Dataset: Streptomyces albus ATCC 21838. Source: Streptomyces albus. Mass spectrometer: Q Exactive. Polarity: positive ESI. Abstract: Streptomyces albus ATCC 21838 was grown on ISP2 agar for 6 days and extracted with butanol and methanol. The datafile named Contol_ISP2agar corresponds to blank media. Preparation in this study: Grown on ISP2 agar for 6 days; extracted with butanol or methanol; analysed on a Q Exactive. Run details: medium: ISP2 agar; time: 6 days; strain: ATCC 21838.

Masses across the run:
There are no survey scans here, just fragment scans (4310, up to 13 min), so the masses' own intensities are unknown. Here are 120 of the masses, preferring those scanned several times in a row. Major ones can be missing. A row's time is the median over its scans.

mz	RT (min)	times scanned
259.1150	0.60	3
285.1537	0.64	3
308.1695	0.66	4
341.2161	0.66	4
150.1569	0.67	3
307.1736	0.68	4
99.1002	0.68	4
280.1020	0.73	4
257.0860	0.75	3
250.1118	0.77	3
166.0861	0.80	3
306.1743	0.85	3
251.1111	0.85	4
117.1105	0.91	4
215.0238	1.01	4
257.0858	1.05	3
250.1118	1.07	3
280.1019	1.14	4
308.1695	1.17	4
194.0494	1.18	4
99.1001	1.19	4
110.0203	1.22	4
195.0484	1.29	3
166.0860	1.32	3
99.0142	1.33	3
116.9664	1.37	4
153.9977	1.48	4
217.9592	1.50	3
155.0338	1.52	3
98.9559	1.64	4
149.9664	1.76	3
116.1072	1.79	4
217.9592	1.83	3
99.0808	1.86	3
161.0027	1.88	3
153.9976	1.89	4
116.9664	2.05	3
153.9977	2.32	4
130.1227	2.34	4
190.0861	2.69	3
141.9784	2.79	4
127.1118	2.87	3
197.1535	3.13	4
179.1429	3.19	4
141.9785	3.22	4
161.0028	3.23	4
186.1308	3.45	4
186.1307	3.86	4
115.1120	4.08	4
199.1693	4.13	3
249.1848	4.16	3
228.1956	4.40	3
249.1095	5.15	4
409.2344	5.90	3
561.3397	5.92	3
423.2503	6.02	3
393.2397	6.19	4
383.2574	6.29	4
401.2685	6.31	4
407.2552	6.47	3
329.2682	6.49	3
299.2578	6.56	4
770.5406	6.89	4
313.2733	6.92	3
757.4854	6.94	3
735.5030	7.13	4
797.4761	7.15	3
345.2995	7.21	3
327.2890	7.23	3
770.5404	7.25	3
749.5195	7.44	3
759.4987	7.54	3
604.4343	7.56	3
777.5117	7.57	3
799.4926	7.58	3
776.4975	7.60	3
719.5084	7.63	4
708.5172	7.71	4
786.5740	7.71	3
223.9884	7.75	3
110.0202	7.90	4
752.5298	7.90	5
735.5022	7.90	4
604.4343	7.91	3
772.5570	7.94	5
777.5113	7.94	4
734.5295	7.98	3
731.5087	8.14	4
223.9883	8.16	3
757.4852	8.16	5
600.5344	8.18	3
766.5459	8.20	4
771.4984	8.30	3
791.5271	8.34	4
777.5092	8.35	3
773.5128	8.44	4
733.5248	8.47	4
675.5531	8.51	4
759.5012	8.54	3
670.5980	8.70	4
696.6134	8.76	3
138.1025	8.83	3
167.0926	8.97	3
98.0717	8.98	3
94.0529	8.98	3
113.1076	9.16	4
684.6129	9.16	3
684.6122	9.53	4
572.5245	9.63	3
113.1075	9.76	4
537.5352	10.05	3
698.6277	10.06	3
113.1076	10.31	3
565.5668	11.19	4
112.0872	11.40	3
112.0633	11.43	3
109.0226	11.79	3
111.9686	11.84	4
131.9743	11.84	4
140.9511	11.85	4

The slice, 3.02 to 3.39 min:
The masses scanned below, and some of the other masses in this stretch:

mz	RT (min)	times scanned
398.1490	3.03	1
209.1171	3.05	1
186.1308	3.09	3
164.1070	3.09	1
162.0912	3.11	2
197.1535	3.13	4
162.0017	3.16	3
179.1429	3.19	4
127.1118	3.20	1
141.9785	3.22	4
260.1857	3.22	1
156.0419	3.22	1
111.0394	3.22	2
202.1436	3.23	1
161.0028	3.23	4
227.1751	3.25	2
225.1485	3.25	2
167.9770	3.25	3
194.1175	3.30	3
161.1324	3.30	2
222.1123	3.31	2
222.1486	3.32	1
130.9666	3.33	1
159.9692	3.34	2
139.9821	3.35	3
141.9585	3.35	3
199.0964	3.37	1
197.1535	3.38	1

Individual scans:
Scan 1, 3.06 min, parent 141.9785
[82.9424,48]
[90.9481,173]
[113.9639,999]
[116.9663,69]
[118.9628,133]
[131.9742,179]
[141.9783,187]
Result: Likely inorganic or metal-containing ion. (p = 0.80)

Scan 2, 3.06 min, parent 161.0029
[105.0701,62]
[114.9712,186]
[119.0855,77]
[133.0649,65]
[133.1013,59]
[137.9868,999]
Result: Likely inorganic or metal-containing ion. (p = 0.80)

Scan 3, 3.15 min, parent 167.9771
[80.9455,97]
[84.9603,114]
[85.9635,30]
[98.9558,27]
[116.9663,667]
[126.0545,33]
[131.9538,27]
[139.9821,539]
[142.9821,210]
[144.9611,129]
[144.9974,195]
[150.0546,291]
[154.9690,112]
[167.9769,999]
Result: Likely inorganic or metal-containing ion. (p = 0.80)

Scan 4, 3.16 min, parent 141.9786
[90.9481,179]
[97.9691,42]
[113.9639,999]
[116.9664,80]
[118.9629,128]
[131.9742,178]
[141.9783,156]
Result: Likely inorganic or metal-containing ion. (p = 0.80)

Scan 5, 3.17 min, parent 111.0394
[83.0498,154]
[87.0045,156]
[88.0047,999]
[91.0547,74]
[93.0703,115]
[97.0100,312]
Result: No confident match or formula.

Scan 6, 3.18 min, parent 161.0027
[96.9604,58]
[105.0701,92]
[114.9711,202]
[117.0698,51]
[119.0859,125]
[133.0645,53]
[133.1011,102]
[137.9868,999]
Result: Likely inorganic or metal-containing ion. (p = 0.80)

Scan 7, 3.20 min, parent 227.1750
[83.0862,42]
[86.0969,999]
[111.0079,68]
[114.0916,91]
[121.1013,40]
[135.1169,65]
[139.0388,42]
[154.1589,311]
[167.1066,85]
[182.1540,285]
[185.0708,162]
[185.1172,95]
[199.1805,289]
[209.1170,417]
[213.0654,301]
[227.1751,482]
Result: Ion C12H23N2O2+, likely [M+H]+ of C12H22N2O2; structure open. (p = 0.74). Likely class: Carboxylic acids and derivatives.
Chance of each structure:
  Cyclo(L-leucyl-leucyl), CC(C)CC1NC(=O)C(CC(C)C)NC1=O as [M+H]+ (18%)
  Cyclo-(Leu-Ile), CCC(C)C1N=C(O)C(CC(C)C)N=C1O as [M+H]+ (11%)
  Leucylleucine, CC(C)CC(N)C(=O)NC(CC(C)C)C(=O)O as [M+H-H2O]+ (8%)
  not listed (63%)
Peaks:
  m/z 227.1751 precursor
  m/z 199.1805 C11H23N2O+ loss of CO
  m/z 182.1540 C11H20NO+ loss of CH3NO
  m/z 167.1066 C10H15O2+ loss of C2H8N2
  m/z 154.1589 C10H20N+ loss of C2H3NO2
  m/z 135.1169 C10H15+ loss of C2H8N2O2
  m/z 121.1013 C9H13+
  m/z 114.0916 C6H12NO+
  m/z 86.0969 C5H12N+
  m/z 83.0862 C6H11+

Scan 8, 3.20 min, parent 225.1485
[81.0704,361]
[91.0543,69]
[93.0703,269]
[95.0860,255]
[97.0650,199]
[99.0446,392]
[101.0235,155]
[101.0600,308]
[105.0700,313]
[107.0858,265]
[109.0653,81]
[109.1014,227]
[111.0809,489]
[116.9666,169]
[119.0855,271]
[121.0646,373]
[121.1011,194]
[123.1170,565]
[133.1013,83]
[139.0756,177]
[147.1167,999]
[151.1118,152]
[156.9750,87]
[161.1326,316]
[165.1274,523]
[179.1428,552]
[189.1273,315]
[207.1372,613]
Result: Composition C13H21O3+; not identified further. (p = 1.00).
Peaks:
  m/z 189.1273 C13H17O+ loss of 2 H2O
  m/z 179.1428 C12H19O+ loss of CH2O2
  m/z 165.1274 C11H17O+ loss of C2H4O2
  m/z 161.1326 C12H17+ loss of CH2O2 + H2O
  m/z 151.1118 C10H15O+ loss of C3H6O2
  m/z 147.1167 C11H15+ loss of C2H6O3
  m/z 139.0756 C8H11O2+ loss of C5H10O
  m/z 133.1013 C10H13+ loss of C3H8O3
  m/z 123.1170 C9H15+
  m/z 121.1011 C9H13+
  m/z 121.0646 C8H9O+
  m/z 119.0855 C9H11+
  m/z 111.0809 C7H11O+
  m/z 109.1014 C8H13+
  m/z 109.0653 C7H9O+
  m/z 107.0858 C8H11+
  m/z 105.0700 C8H9+
  m/z 101.0600 C5H9O2+
  m/z 101.0235 C4H5O3+
  m/z 99.0446 C5H7O2+
  m/z 97.0650 C6H9O+
  m/z 95.0860 C7H11+
  m/z 93.0703 C7H9+
  m/z 91.0543 C7H7+
  m/z 81.0704 C6H9+

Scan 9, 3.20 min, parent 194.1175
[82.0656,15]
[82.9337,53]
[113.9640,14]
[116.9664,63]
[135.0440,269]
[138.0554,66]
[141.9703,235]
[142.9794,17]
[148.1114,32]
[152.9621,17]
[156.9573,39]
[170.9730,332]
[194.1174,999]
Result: Composition C11H16NO2+; not identified further. This scan alone may not settle the call.

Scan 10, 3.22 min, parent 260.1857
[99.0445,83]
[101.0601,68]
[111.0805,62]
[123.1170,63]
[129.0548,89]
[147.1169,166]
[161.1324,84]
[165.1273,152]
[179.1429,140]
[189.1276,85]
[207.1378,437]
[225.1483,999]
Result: Ion C13H26NO4+, likely [M+NH4]+ of C13H22O4; structure open. (p = 0.95).
Peaks:
  m/z 225.1483 C13H21O3+ loss of H2O + NH3
  m/z 207.1378 C13H19O2+ loss of 2 H2O + NH3
  m/z 189.1276 C13H17O+
  m/z 179.1429 C12H19O+
  m/z 165.1273 C11H17O+
  m/z 161.1324 C12H17+
  m/z 147.1169 C11H15+
  m/z 129.0548 C6H9O3+
  m/z 123.1170 C9H15+
  m/z 111.0805 C7H11O+
  m/z 101.0601 C5H9O2+
  m/z 99.0445 C5H7O2+

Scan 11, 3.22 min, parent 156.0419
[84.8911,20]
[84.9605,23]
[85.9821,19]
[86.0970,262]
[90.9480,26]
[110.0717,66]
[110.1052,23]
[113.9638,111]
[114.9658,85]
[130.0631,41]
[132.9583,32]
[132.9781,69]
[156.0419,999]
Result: Not annotated.

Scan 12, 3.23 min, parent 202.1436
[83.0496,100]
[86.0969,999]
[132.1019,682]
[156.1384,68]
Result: Ion C10H20NO3+, likely [M+H]+ of C10H19NO3; structure open. (p = 0.99). Likely class: Carboxylic acids and derivatives.
Peaks:
  m/z 156.1384 C9H18NO+ loss of CH2O2
  m/z 132.1019 C6H14NO2+ loss of C4H6O
  m/z 86.0969 C5H12N+
  m/z 83.0496 C5H7O+

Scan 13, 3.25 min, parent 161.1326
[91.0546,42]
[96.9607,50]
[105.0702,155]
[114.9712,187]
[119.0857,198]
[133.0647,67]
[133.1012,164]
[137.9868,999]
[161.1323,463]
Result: Best ion formula, uncertain: C12H17+. This scan alone may not settle the call. Much of the strong signal is not assigned to this ion.

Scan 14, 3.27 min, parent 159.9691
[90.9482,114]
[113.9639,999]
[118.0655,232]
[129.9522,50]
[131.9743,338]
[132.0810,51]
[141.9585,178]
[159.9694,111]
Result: Likely inorganic or metal-containing ion. (p = 0.80)

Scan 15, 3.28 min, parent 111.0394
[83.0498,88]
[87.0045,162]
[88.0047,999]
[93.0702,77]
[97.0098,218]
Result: Unknown.

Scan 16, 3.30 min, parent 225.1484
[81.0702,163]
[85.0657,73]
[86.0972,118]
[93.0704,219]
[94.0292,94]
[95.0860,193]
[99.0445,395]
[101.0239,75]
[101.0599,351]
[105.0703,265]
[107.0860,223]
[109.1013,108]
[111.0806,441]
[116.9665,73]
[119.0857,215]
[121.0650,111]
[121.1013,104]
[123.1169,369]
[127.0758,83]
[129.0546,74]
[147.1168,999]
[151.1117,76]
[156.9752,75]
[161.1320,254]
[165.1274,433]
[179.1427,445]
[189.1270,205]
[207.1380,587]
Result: Comes out with scan 10, and the two masses fit one molecule, C13H22O4, as [M+NH4]+ there and [M+H-H2O]+ here. The ion is then C13H21O3+.
Peaks:
  m/z 207.1380 C13H19O2+ loss of H2O
  m/z 189.1270 C13H17O+ loss of 2 H2O
  m/z 179.1427 C12H19O+ loss of CH2O2
  m/z 165.1274 C11H17O+ loss of C2H4O2
  m/z 161.1320 C12H17+ loss of CH2O2 + H2O
  m/z 151.1117 C10H15O+ loss of C3H6O2
  m/z 147.1168 C11H15+ loss of C2H6O3
  m/z 129.0546 C6H9O3+ loss of C7H12
  m/z 127.0758 C7H11O2+ loss of C6H10O
  m/z 123.1169 C9H15+
  m/z 121.1013 C9H13+
  m/z 121.0650 C8H9O+
  m/z 119.0857 C9H11+
  m/z 111.0806 C7H11O+
  m/z 109.1013 C8H13+
  m/z 107.0860 C8H11+
  m/z 105.0703 C8H9+
  m/z 101.0599 C5H9O2+
  m/z 101.0239 C4H5O3+
  m/z 99.0445 C5H7O2+
  m/z 95.0860 C7H11+
  m/z 93.0704 C7H9+
  m/z 85.0657 C5H9O+
  m/z 81.0702 C6H9+

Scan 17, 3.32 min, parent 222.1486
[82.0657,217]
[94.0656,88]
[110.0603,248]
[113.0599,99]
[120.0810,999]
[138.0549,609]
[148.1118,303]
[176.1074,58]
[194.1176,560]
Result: Composition C13H20NO2+; not identified further. (p = 0.99).
Peaks:
  m/z 194.1176 C11H16NO2+ loss of C2H4
  m/z 176.1074 C11H14NO+ loss of C2H6O
  m/z 148.1118 C10H14N+ loss of C3H6O2
  m/z 138.0549 C7H8NO2+ loss of C6H12
  m/z 120.0810 C8H10N+
  m/z 113.0599 C6H9O2+
  m/z 110.0603 C6H8NO+
  m/z 94.0656 C6H8N+
  m/z 82.0657 C5H8N+

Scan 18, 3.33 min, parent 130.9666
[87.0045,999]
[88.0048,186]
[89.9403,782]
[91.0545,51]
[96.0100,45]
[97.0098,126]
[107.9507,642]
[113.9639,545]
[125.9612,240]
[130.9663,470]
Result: Likely inorganic or metal-containing ion. (p = 0.80)

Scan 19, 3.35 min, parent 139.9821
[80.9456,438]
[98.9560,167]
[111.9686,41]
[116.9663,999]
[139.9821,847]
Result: Likely inorganic or metal-containing ion. (p = 0.80)

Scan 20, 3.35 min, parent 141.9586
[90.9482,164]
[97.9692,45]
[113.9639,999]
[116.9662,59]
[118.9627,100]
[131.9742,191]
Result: Likely inorganic or metal-containing ion. (p = 0.80)

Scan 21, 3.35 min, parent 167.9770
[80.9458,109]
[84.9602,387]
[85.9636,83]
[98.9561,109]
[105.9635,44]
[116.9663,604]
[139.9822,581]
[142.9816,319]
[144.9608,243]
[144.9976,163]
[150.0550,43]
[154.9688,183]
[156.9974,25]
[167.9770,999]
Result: Likely inorganic or metal-containing ion. (p = 0.80)

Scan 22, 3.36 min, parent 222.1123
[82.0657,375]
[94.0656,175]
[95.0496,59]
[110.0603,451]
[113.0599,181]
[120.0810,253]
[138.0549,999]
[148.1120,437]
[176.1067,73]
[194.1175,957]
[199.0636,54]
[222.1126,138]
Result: Ion C12H16NO3+, likely [M+H]+ of C12H15NO3; structure open. (p = 0.80).
Chance of each structure for C12H15NO3 [M+H]+:
  CCC(C)C1C(=O)OCc2ccc(C=O)n21 (42%)
  Cc1ccc(C=O)n1C1C(=O)OC(C)C1C (in silico) (3%)
  not listed (55%)
Peaks:
  m/z 222.1126 precursor
  m/z 194.1175 C11H16NO2+ loss of CO
  m/z 176.1067 C11H14NO+ loss of CH2O2
  m/z 148.1120 C10H14N+ loss of C2H2O3
  m/z 138.0549 C7H8NO2+ loss of C5H8O
  m/z 120.0810 C8H10N+
  m/z 113.0599 C6H9O2+
  m/z 110.0603 C6H8NO+
  m/z 95.0496 C6H7O+
  m/z 94.0656 C6H8N+
  m/z 82.0657 C5H8N+

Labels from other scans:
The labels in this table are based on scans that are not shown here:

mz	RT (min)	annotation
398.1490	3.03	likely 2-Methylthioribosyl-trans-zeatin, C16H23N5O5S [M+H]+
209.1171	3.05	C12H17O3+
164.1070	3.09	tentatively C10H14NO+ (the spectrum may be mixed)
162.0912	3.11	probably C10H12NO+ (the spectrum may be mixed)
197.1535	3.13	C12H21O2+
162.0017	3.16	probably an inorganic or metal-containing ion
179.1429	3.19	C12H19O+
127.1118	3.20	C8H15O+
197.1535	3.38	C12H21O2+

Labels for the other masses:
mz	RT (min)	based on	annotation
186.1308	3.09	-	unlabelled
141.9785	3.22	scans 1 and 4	probably an inorganic or metal-containing ion
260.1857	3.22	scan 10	probably C13H22O4 [M+NH4]+
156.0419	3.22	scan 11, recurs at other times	unlabelled (perhaps background, or a peak's tail)
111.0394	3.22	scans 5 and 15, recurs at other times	unlabelled (perhaps background, or a peak's tail)
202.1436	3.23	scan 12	probably C10H19NO3 [M+H]+
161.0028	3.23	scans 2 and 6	probably an inorganic or metal-containing ion
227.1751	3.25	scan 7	probably C12H22N2O2 [M+H]+
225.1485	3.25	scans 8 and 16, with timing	probably [M+H-H2O]+ of the molecule that gives 260.1857 (C13H22O4)
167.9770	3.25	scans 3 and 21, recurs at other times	probably an inorganic or metal-containing ion (perhaps background, or a peak's tail)
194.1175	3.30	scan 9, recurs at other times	probably C11H16NO2+ (perhaps background, or a peak's tail)
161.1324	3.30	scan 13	tentatively C12H17+ (the spectrum may be mixed)
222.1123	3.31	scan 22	probably C12H15NO3 [M+H]+
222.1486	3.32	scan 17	C13H20NO2+
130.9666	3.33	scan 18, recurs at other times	probably an inorganic or metal-containing ion (perhaps background, or a peak's tail)
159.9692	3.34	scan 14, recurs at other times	probably an inorganic or metal-containing ion (perhaps background, or a peak's tail)
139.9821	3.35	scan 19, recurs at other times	probably an inorganic or metal-containing ion (perhaps background, or a peak's tail)
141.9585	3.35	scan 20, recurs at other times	probably an inorganic or metal-containing ion (perhaps background, or a peak's tail)
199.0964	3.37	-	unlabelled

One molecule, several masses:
- At 3.22 min, 2 masses probably come from one molecule, C13H22O4: 260.1857 [M+NH4]+ and 225.1485 [M+H-H2O]+.